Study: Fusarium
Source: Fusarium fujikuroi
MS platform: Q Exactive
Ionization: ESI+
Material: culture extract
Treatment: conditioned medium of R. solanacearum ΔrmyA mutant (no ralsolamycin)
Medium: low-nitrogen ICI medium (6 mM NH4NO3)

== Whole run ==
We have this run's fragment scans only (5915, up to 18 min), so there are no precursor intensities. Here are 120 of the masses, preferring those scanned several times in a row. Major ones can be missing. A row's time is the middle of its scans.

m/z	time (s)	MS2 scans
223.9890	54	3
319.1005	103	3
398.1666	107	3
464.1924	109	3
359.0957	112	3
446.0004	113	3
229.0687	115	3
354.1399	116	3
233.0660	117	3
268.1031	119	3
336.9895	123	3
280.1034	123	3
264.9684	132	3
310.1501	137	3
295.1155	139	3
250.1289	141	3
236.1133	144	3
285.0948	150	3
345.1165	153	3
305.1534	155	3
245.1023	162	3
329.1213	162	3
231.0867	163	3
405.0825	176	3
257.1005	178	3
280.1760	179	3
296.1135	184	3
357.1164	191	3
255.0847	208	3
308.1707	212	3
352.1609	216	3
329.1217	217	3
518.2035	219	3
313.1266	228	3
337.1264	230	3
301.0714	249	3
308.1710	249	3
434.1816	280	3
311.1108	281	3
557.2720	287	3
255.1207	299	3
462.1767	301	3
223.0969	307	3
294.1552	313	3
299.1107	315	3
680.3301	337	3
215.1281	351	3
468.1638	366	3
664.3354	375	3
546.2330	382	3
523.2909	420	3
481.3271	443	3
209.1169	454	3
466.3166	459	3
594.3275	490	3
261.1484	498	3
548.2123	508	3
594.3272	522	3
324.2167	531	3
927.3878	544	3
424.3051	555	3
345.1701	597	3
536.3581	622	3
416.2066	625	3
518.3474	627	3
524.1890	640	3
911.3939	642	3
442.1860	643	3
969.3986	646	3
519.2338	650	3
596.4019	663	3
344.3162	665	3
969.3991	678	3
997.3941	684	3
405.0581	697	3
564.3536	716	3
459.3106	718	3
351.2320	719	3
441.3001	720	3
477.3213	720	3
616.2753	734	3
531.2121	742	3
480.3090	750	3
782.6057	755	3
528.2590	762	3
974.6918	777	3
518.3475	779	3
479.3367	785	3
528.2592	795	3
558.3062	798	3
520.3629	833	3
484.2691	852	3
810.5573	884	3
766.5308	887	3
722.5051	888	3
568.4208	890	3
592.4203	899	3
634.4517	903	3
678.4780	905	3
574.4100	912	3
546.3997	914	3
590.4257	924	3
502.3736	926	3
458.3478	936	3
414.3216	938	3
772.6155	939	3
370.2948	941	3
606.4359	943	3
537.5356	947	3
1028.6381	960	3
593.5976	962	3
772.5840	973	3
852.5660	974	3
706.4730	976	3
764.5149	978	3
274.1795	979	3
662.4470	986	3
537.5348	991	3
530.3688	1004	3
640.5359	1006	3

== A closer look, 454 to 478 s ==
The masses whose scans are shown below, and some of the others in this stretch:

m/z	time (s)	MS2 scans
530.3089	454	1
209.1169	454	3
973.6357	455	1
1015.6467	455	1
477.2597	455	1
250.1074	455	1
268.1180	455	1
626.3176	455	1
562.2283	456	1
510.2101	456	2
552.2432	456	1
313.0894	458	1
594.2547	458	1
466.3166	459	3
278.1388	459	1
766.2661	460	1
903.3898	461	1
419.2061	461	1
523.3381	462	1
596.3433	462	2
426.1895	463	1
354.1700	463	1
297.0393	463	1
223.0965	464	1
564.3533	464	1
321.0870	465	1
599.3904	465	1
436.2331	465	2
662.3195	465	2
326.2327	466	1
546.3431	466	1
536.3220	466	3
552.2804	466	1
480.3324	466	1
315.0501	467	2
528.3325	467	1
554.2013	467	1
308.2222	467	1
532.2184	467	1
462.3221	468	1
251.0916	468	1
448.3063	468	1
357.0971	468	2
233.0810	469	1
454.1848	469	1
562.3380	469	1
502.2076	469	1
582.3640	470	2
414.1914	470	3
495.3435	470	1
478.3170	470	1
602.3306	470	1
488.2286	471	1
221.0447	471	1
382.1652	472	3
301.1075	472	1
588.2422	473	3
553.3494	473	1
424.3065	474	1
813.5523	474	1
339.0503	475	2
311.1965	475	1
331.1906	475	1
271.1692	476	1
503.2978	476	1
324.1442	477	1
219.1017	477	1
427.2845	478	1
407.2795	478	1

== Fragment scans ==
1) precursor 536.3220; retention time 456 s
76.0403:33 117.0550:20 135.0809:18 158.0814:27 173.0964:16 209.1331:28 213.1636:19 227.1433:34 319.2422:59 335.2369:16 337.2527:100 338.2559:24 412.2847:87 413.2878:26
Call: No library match. No formula scored well. Small ions: 135.0809 C9H11O+, 117.0550 C5H9O3+, 76.0403 C2H6NO2+.

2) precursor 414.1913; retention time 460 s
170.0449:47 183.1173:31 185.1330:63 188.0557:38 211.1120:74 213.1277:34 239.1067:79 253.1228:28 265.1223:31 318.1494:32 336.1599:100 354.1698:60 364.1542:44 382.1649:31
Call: C23H28NO6+; most likely C23H27NO6 as [M+H]+. No structure assigned. Confidence 0.89.
Assigned peaks: 170.0449 C7H8NO4+; 183.1173 C14H15+; 185.1330 C14H17+; 188.0557 C7H10NO5+; 211.1120 C15H15O+; 213.1277 C15H17O+; 239.1067 C16H15O2+; 253.1228 C17H17O2+; 265.1223 C18H17O2+; 318.1494 C21H20NO2+; 336.1599 C21H22NO3+ (C2H6O3 lost); 354.1698 C21H24NO4+ (C2H4O2 lost); 364.1542 C22H22NO4+; 382.1649 C22H24NO5+ (CH4O lost)

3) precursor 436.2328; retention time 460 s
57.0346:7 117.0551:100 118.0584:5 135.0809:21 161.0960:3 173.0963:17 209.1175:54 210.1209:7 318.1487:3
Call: C23H34NO7+; most likely C23H30O7 as [M+NH4]+. No structure assigned. Confidence 0.98. Likely class: Benzene and substituted derivatives.
Assigned peaks: 57.0346 C3H5O+; 117.0551 C5H9O3+; 135.0809 C9H11O+; 173.0963 C12H13O+; 209.1175 C12H17O3+
Structure candidates for C23H30O7 [M+NH4]+, most likely first: CC(=O)OCC(O)COc1ccc(C(C)(C)c2ccc(OCC(O)CO)cc2)cc1 (in silico), p=20%; CC(=O)OC(CO)COc1ccc(C(C)(C)c2ccc(OCC(O)CO)cc2)cc1 (in silico), p=4%; not listed, p=76%

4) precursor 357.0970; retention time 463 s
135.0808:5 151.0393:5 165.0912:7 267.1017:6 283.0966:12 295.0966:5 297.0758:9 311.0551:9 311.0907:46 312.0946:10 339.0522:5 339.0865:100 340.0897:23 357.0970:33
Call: C19H17O7+; most likely C19H16O7 as [M+H]+. No structure assigned. Confidence 0.98.
Assigned peaks: 135.0808 C9H11O+; 151.0393 C8H7O3+; 267.1017 C17H15O3+ (C2H2O4 lost); 283.0966 C17H15O4+ (C2H2O3 lost); 295.0966 C18H15O4+ (CH2O3 lost); 297.0758 C17H13O5+ (C2H4O2 lost); 311.0551 C17H11O6+ (C2H6O lost); 339.0865 C19H15O6+ (H2O lost); 357.0970 C19H17O7+ (precursor)

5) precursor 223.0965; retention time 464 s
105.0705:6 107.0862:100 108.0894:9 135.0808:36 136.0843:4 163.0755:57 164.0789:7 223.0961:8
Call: C12H15O4+; most likely C12H14O4 as [M+H]+. No structure assigned. Confidence 0.86.
Assigned peaks: 105.0705 C8H9+; 107.0862 C8H11+; 135.0808 C9H11O+ (C3H4O3 lost); 163.0755 C10H11O2+ (C2H4O2 lost); 223.0961 C12H15O4+ (precursor)

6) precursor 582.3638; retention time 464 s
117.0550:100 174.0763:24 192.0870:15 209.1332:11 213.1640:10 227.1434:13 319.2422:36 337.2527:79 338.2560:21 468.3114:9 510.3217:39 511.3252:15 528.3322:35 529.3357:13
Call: Ion formula probably C31H52NO9+. Confidence 0.67.
Assigned peaks: 117.0550 C5H9O3+; 174.0763 C7H12NO4+; 192.0870 C7H14NO5+; 209.1332 C16H17+; 213.1640 C16H21+; 227.1434 C16H19O+; 319.2422 C24H31+; 468.3114 C29H42NO4+; 510.3217 C31H44NO5+; 528.3322 C31H46NO6+ (3 H2O lost)

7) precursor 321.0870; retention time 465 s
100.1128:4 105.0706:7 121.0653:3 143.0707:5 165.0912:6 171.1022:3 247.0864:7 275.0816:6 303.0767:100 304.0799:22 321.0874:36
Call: Ion formula probably C18H13N2O4+. Confidence 0.64.
Assigned peaks: 247.0864 C16H11N2O+ (C2H2O3 lost); 275.0816 C17H11N2O2+ (CH2O2 lost); 303.0767 C18H11N2O3+ (H2O lost); 321.0874 C18H13N2O4+ (precursor)

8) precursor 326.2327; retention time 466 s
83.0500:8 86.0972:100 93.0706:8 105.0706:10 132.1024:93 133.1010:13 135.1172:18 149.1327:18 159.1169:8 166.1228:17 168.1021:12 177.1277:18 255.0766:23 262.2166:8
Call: C18H32NO4+; most likely C18H31NO4 as [M+H]+. No structure assigned. Confidence 0.95. Likely class: Carboxylic acids and derivatives.
Assigned peaks: 83.0500 C5H7O+; 86.0972 C5H12N+; 93.0706 C7H9+; 105.0706 C8H9+; 132.1024 C6H14NO2+; 133.1010 C10H13+; 135.1172 C10H15+; 149.1327 C11H17+; 159.1169 C12H15+; 166.1228 C10H16NO+; 168.1021 C9H14NO2+; 177.1277 C12H17O+; 262.2166 C17H28NO+ (CH2O2 + H2O lost)

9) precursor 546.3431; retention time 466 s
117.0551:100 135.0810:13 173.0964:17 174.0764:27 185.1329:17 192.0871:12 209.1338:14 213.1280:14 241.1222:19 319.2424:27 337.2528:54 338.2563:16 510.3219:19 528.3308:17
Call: Level 4: C31H48NO7+.
Assigned peaks: 117.0551 C5H9O3+; 135.0810 C9H11O+; 173.0964 C12H13O+; 174.0764 C7H12NO4+; 185.1329 C14H17+; 192.0871 C7H14NO5+; 209.1338 C16H17+; 213.1280 C15H17O+; 241.1222 C16H17O2+; 319.2424 C24H31+; 337.2528 C24H33O+; 510.3219 C31H44NO5+ (2 H2O lost)

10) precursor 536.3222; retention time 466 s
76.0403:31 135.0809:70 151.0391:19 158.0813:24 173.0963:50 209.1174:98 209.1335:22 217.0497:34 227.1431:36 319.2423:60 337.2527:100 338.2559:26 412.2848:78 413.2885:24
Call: Ion formula probably C29H46NO8+. Confidence 0.51.
Assigned peaks: 76.0403 C2H6NO2+; 135.0809 C9H11O+; 151.0391 C8H7O3+; 158.0813 C7H12NO3+; 173.0963 C12H13O+; 209.1174 C12H17O3+; 209.1335 C16H17+; 217.0497 C12H9O4+; 227.1431 C16H19O+; 337.2527 C24H33O+; 412.2848 C26H38NO3+

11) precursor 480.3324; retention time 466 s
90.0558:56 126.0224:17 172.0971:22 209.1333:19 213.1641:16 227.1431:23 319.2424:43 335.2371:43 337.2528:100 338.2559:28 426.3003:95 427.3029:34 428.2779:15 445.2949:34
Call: Composition C27H46NO6+; not identified further. Confidence 0.97. Likely class: Steroids and steroid derivatives.
Assigned peaks: 90.0558 C3H8NO2+; 172.0971 C8H14NO3+; 209.1333 C16H17+; 213.1641 C16H21+; 227.1431 C16H19O+; 319.2424 C24H31+; 335.2371 C24H31O+; 337.2528 C24H33O+; 426.3003 C27H40NO3+ (3 H2O lost); 445.2949 C27H41O5+ (H2O + NH3 lost)

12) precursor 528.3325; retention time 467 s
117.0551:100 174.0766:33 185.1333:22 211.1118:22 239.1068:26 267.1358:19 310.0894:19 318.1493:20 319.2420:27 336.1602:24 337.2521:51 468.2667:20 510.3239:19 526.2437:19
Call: Ion formula probably C31H46NO6+. Confidence 0.59.
Assigned peaks: 117.0551 C5H9O3+; 174.0766 C7H12NO4+; 185.1333 C14H17+; 211.1118 C15H15O+; 239.1068 C16H15O2+; 319.2420 C24H31+; 510.3239 C31H44NO5+ (H2O lost)

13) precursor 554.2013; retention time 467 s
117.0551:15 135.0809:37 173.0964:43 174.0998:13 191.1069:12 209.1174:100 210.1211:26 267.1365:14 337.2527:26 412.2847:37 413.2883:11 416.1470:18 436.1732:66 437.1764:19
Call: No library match. No formula scored well. Small ions: 135.0809 C9H11O+, 117.0551 C5H9O3+.

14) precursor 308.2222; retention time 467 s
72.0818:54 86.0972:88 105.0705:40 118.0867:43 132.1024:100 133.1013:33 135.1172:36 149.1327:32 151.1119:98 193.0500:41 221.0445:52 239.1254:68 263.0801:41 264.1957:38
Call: Comes out with scan 8, and the two masses fit one molecule, C18H31NO4, as [M+H]+ there and [M+H-H2O]+ here. That would make the ion C18H30NO3+.
Assigned peaks: 72.0818 C4H10N+; 86.0972 C5H12N+; 105.0705 C8H9+; 118.0867 C5H12NO2+; 132.1024 C6H14NO2+; 133.1013 C10H13+; 135.1172 C10H15+; 149.1327 C11H17+; 151.1119 C10H15O+; 264.1957 C16H26NO2+ (C2H4O lost)

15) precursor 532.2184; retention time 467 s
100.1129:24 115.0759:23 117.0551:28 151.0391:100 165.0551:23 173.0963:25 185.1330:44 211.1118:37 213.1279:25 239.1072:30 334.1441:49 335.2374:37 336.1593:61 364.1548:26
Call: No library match. Formula candidates: C27H34NO10+ 0.45; C28H38NO5S2+ 0.14. Small ions: 117.0551 C5H9O3+, 115.0759 C6H11O2+, 100.1129 C6H14N+.

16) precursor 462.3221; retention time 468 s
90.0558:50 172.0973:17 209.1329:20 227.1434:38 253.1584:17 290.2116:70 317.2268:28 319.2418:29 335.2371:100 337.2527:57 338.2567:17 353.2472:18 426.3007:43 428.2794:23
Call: Composition C27H44NO5+; not identified further. Confidence 0.93. Likely class: Steroids and steroid derivatives.
Assigned peaks: 90.0558 C3H8NO2+; 172.0973 C8H14NO3+; 209.1329 C16H17+; 227.1434 C16H19O+; 290.2116 C18H28NO2+; 317.2268 C24H29+; 319.2418 C24H31+; 335.2371 C24H31O+; 337.2527 C24H33O+; 426.3007 C27H40NO3+ (2 H2O lost); 428.2794 C26H38NO4+

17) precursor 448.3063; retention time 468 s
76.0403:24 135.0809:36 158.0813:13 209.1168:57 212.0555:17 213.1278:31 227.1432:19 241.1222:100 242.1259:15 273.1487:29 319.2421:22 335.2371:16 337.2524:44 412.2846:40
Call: [M+H-H2O]+ of C26H43NO6; a weak lead is glycocholic acid, CC(CCC(=O)NCC(=O)O)C1CCC2C3C(O)CC4CC(O)CCC4(C)C3CC(O)C12C or something close to it. Confidence 0.62.
Assigned peaks: 76.0403 C2H6NO2+; 135.0809 C9H11O+; 158.0813 C7H12NO3+; 212.0555 C9H10NO5+; 213.1278 C15H17O+; 227.1432 C16H19O+; 241.1222 C16H17O2+; 273.1487 C17H21O3+; 319.2421 C24H31+; 335.2371 C24H31O+; 337.2524 C24H33O+; 412.2846 C26H38NO3+ (2 H2O lost)
Structure candidates for C26H43NO6 [M+H-H2O]+, most likely first: glycocholic acid, CC(CCC(=O)NCC(=O)O)C1CCC2C3C(O)CC4CC(O)CCC4(C)C3CC(O)C12C, p=24%; not listed, p=76%

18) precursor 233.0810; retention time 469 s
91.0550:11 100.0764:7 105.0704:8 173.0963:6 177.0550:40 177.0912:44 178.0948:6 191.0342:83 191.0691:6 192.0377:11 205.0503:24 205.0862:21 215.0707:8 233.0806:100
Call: Composition C13H13O4+; not identified further. Confidence 1.00.
Assigned peaks: 91.0550 C7H7+; 105.0704 C8H9+; 177.0550 C10H9O3+ (C3H4O lost); 177.0912 C11H13O2+ (C2O2 lost); 191.0342 C10H7O4+ (C3H6 lost); 205.0503 C11H9O4+ (C2H4 lost); 205.0862 C12H13O3+ (CO lost); 215.0707 C13H11O3+ (H2O lost); 233.0806 C13H13O4+ (precursor)

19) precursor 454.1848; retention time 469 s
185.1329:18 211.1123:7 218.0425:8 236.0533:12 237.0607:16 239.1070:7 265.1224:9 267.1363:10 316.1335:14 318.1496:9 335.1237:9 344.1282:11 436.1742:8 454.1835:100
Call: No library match. No formula scored well.

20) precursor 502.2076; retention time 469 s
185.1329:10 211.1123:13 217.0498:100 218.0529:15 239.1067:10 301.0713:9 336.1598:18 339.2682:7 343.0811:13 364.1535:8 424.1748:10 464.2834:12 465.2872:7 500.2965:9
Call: Ion formula probably C26H32NO9+. This ion alone may not settle the call. Confidence 0.71.
Assigned peaks: 185.1329 C14H17+; 211.1123 C15H15O+; 217.0498 C12H9O4+; 239.1067 C16H15O2+; 301.0713 C16H13O6+; 336.1598 C21H22NO3+; 343.0811 C18H15O7+

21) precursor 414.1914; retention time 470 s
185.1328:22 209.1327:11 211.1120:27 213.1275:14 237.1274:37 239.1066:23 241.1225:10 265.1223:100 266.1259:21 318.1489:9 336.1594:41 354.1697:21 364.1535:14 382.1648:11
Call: C23H28NO6+; most likely C23H27NO6 as [M+H]+. No structure assigned. Confidence 0.89.
Assigned peaks: 185.1328 C14H17+; 209.1327 C16H17+; 211.1120 C15H15O+; 213.1275 C15H17O+; 237.1274 C17H17O+; 239.1066 C16H15O2+; 241.1225 C16H17O2+; 265.1223 C18H17O2+; 318.1489 C21H20NO2+; 336.1594 C21H22NO3+ (C2H6O3 lost); 382.1648 C22H24NO5+ (CH4O lost)

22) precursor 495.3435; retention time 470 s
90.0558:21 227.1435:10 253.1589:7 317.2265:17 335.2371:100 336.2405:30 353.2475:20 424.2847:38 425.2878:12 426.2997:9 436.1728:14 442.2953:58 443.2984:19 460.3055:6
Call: C27H47N2O6+; most likely C27H43NO6 as [M+NH4]+. No structure assigned. Confidence 0.97. Likely class: Steroids and steroid derivatives.
Assigned peaks: 90.0558 C3H8NO2+; 227.1435 C16H19O+; 253.1589 C18H21O+; 317.2265 C24H29+; 335.2371 C24H31O+; 353.2475 C24H33O2+; 424.2847 C27H38NO3+; 442.2953 C27H40NO4+ (2 H2O + NH3 lost); 460.3055 C27H42NO5+ (H2O + NH3 lost)

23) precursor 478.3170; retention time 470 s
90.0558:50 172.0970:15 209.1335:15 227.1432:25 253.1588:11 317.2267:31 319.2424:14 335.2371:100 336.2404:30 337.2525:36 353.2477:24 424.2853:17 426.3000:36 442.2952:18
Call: Elutes with scan 22, and together they fit one molecule, C27H43NO6, as [M+NH4]+ there and [M+H]+ here. That would make the ion C27H44NO6+.
Assigned peaks: 90.0558 C3H8NO2+; 172.0970 C8H14NO3+; 209.1335 C16H17+; 227.1432 C16H19O+; 253.1588 C18H21O+; 317.2267 C24H29+; 319.2424 C24H31+; 335.2371 C24H31O+; 337.2525 C24H33O+; 353.2477 C24H33O2+; 424.2853 C27H38NO3+ (3 H2O lost); 442.2952 C27H40NO4+ (2 H2O lost)

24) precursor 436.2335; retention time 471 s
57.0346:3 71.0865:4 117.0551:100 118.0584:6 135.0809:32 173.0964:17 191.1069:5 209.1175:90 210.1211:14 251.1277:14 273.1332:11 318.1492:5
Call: C23H34NO7+; most likely C23H30O7 as [M+NH4]+. No structure assigned. Confidence 0.96. Likely class: Benzene and substituted derivatives.
Assigned peaks: 117.0551 C5H9O3+; 135.0809 C9H11O+; 173.0964 C12H13O+; 191.1069 C12H15O2+; 209.1175 C12H17O3+; 251.1277 C14H19O4+; 273.1332 C13H21O6+; 318.1492 C21H20NO2+
Structure candidates for C23H30O7 [M+NH4]+, most likely first: CC(=O)OCC(O)COc1ccc(C(C)(C)c2ccc(OCC(O)CO)cc2)cc1 (in silico), p=20%; CC(=O)OC(CO)COc1ccc(C(C)(C)c2ccc(OCC(O)CO)cc2)cc1 (in silico), p=4%; not listed, p=76%

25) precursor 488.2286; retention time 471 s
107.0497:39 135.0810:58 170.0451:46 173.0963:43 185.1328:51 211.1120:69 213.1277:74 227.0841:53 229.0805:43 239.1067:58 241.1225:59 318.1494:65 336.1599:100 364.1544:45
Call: Ion formula probably C26H34NO8+. This ion alone may not settle the call. Confidence 0.75.
Assigned peaks: 107.0497 C7H7O+; 135.0810 C9H11O+; 170.0451 C7H8NO4+; 173.0963 C12H13O+; 185.1328 C14H17+; 211.1120 C15H15O+; 213.1277 C15H17O+; 239.1067 C16H15O2+; 241.1225 C16H17O2+; 336.1599 C21H22NO3+; 364.1544 C19H24O7+•

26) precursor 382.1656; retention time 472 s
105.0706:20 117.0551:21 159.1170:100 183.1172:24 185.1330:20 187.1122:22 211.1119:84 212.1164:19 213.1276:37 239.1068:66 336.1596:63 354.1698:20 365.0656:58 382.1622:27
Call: Ion formula probably C22H24NO5+. Confidence 0.82.
Assigned peaks: 105.0706 C8H9+; 117.0551 C5H9O3+; 159.1170 C12H15+; 183.1172 C14H15+; 185.1330 C14H17+; 187.1122 C13H15O+; 211.1119 C15H15O+; 213.1276 C15H17O+; 239.1068 C16H15O2+; 336.1596 C21H22NO3+ (CH2O2 lost); 354.1698 C21H24NO4+ (CO lost); 382.1622 C22H24NO5+ (precursor)

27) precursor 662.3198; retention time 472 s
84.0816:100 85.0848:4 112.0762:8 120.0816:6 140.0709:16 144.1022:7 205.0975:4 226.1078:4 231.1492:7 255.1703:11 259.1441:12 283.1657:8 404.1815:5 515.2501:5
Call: Ion formula probably C35H44N5O8+. Confidence 0.77. Likely class: Carboxylic acids and derivatives.
Assigned peaks: 84.0816 C5H10N+; 112.0762 C6H10NO+; 120.0816 C8H10N+; 140.0709 C7H10NO2+; 144.1022 C7H14NO2+; 231.1492 C14H19N2O+; 259.1441 C15H19N2O2+; 283.1657 C14H23N2O4+; 404.1815 C20H26N3O6+; 515.2501 C26H35N4O7+

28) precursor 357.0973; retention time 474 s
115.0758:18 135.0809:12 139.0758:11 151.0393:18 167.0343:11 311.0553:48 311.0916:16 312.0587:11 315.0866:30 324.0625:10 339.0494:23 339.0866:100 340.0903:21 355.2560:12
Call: Ion formula probably C19H17O7+. Confidence 0.77.
Assigned peaks: 135.0809 C9H11O+; 139.0758 C8H11O2+; 151.0393 C8H7O3+; 167.0343 C8H7O4+; 311.0553 C17H11O6+ (C2H6O lost); 311.0916 C18H15O5+ (CH2O2 lost); 315.0866 C17H15O6+ (C2H2O lost); 339.0866 C19H15O6+ (H2O lost)

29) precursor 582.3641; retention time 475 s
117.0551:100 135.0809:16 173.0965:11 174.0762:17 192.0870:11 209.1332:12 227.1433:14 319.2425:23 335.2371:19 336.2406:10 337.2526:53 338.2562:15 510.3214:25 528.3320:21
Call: Ion formula probably C31H52NO9+. Confidence 0.67.
Assigned peaks: 117.0551 C5H9O3+; 135.0809 C9H11O+; 173.0965 C12H13O+; 174.0762 C7H12NO4+; 192.0870 C7H14NO5+; 209.1332 C16H17+; 227.1433 C16H19O+; 319.2425 C24H31+; 336.2406 C16H34NO6+; 510.3214 C31H44NO5+; 528.3320 C31H46NO6+ (3 H2O lost)

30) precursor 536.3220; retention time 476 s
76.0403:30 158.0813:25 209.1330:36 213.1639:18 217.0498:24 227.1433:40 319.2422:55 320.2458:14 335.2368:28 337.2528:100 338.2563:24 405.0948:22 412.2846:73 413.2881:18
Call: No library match. No formula scored well.

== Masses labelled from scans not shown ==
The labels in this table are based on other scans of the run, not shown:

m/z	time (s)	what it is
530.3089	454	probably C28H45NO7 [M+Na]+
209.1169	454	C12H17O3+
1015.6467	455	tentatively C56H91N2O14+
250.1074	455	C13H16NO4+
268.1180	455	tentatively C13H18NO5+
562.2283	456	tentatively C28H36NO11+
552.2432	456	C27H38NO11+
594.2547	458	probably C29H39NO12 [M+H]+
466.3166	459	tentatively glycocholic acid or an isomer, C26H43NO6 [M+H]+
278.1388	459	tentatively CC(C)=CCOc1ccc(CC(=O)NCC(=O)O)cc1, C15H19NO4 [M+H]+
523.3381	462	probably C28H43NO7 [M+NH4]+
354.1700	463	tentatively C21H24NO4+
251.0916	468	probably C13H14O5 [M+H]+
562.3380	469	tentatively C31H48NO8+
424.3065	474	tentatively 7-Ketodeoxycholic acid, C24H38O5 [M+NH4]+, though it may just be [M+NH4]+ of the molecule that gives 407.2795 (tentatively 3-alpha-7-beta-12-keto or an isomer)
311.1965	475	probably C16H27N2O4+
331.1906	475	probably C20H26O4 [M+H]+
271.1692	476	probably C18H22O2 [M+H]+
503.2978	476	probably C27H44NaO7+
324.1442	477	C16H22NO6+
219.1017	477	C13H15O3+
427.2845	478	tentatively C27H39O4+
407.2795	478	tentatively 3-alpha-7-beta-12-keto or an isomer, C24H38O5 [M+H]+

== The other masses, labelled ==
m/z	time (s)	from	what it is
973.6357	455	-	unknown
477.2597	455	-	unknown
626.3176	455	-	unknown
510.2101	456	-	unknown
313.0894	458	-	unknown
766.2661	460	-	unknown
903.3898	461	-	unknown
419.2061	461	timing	probably [M+H]+ of the molecule that gives 436.2331 (C23H30O7)
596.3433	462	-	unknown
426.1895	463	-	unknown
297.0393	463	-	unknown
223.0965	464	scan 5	probably C12H14O4 [M+H]+
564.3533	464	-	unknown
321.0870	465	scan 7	tentatively C18H13N2O4+
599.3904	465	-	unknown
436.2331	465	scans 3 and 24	probably C23H30O7 [M+NH4]+
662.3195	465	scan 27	tentatively C35H44N5O8+
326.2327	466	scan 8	probably C18H31NO4 [M+H]+
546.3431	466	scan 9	C31H48NO7+
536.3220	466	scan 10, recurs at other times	tentatively C29H46NO8+ (perhaps background, or a peak's tail)
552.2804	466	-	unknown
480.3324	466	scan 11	C27H46NO6+
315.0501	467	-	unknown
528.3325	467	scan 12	tentatively C31H46NO6+
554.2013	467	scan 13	unknown
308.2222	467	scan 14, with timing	probably [M+H-H2O]+ of the molecule that gives 326.2327 (C18H31NO4)
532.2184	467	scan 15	unknown
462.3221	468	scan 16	C27H44NO5+
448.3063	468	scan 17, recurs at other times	tentatively glycocholic acid or an isomer, C26H43NO6 [M+H-H2O]+ (perhaps background, or a peak's tail)
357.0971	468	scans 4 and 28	probably C19H16O7 [M+H]+
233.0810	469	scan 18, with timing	probably [M+H-H2O]+ of the molecule that gives 251.0916 (C13H14O5)
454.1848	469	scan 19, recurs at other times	unknown (perhaps background, or a peak's tail)
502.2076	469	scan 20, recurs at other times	tentatively C26H32NO9+ (perhaps background, or a peak's tail)
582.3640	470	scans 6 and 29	tentatively C31H52NO9+
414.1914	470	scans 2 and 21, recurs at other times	probably C23H27NO6 [M+H]+ (perhaps background, or a peak's tail)
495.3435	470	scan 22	probably C27H43NO6 [M+NH4]+
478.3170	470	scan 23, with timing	probably [M+H]+ of the molecule that gives 495.3435 (C27H43NO6)
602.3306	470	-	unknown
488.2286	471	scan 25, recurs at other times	tentatively C26H34NO8+ (perhaps background, or a peak's tail)
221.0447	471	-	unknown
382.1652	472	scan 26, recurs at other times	tentatively C22H24NO5+ (perhaps background, or a peak's tail)
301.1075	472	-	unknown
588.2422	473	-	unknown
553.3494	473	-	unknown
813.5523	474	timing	probably [2M+H]+ of the molecule that gives 407.2795 (tentatively 3-alpha-7-beta-12-keto or an isomer)
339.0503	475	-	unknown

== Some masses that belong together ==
- At 465 s, 2 masses probably come from one molecule, C23H30O7: 436.2331 [M+NH4]+ and 419.2061 [M+H]+.
- At 466 s, 2 masses probably come from one molecule, C18H31NO4: 326.2327 [M+H]+ and 308.2222 [M+H-H2O]+.
- At 468 s, 2 masses probably come from one molecule, C13H14O5: 251.0916 [M+H]+ and 233.0810 [M+H-H2O]+.
- At 470 s, 2 masses probably come from one molecule, C27H43NO6: 495.3435 [M+NH4]+ and 478.3170 [M+H]+.
- At 478 s, 2 masses probably come from one molecule, tentatively 3-alpha-7-beta-12-keto or an isomer (C24H38O5): 407.2795 [M+H]+ and 813.5523 [2M+H]+.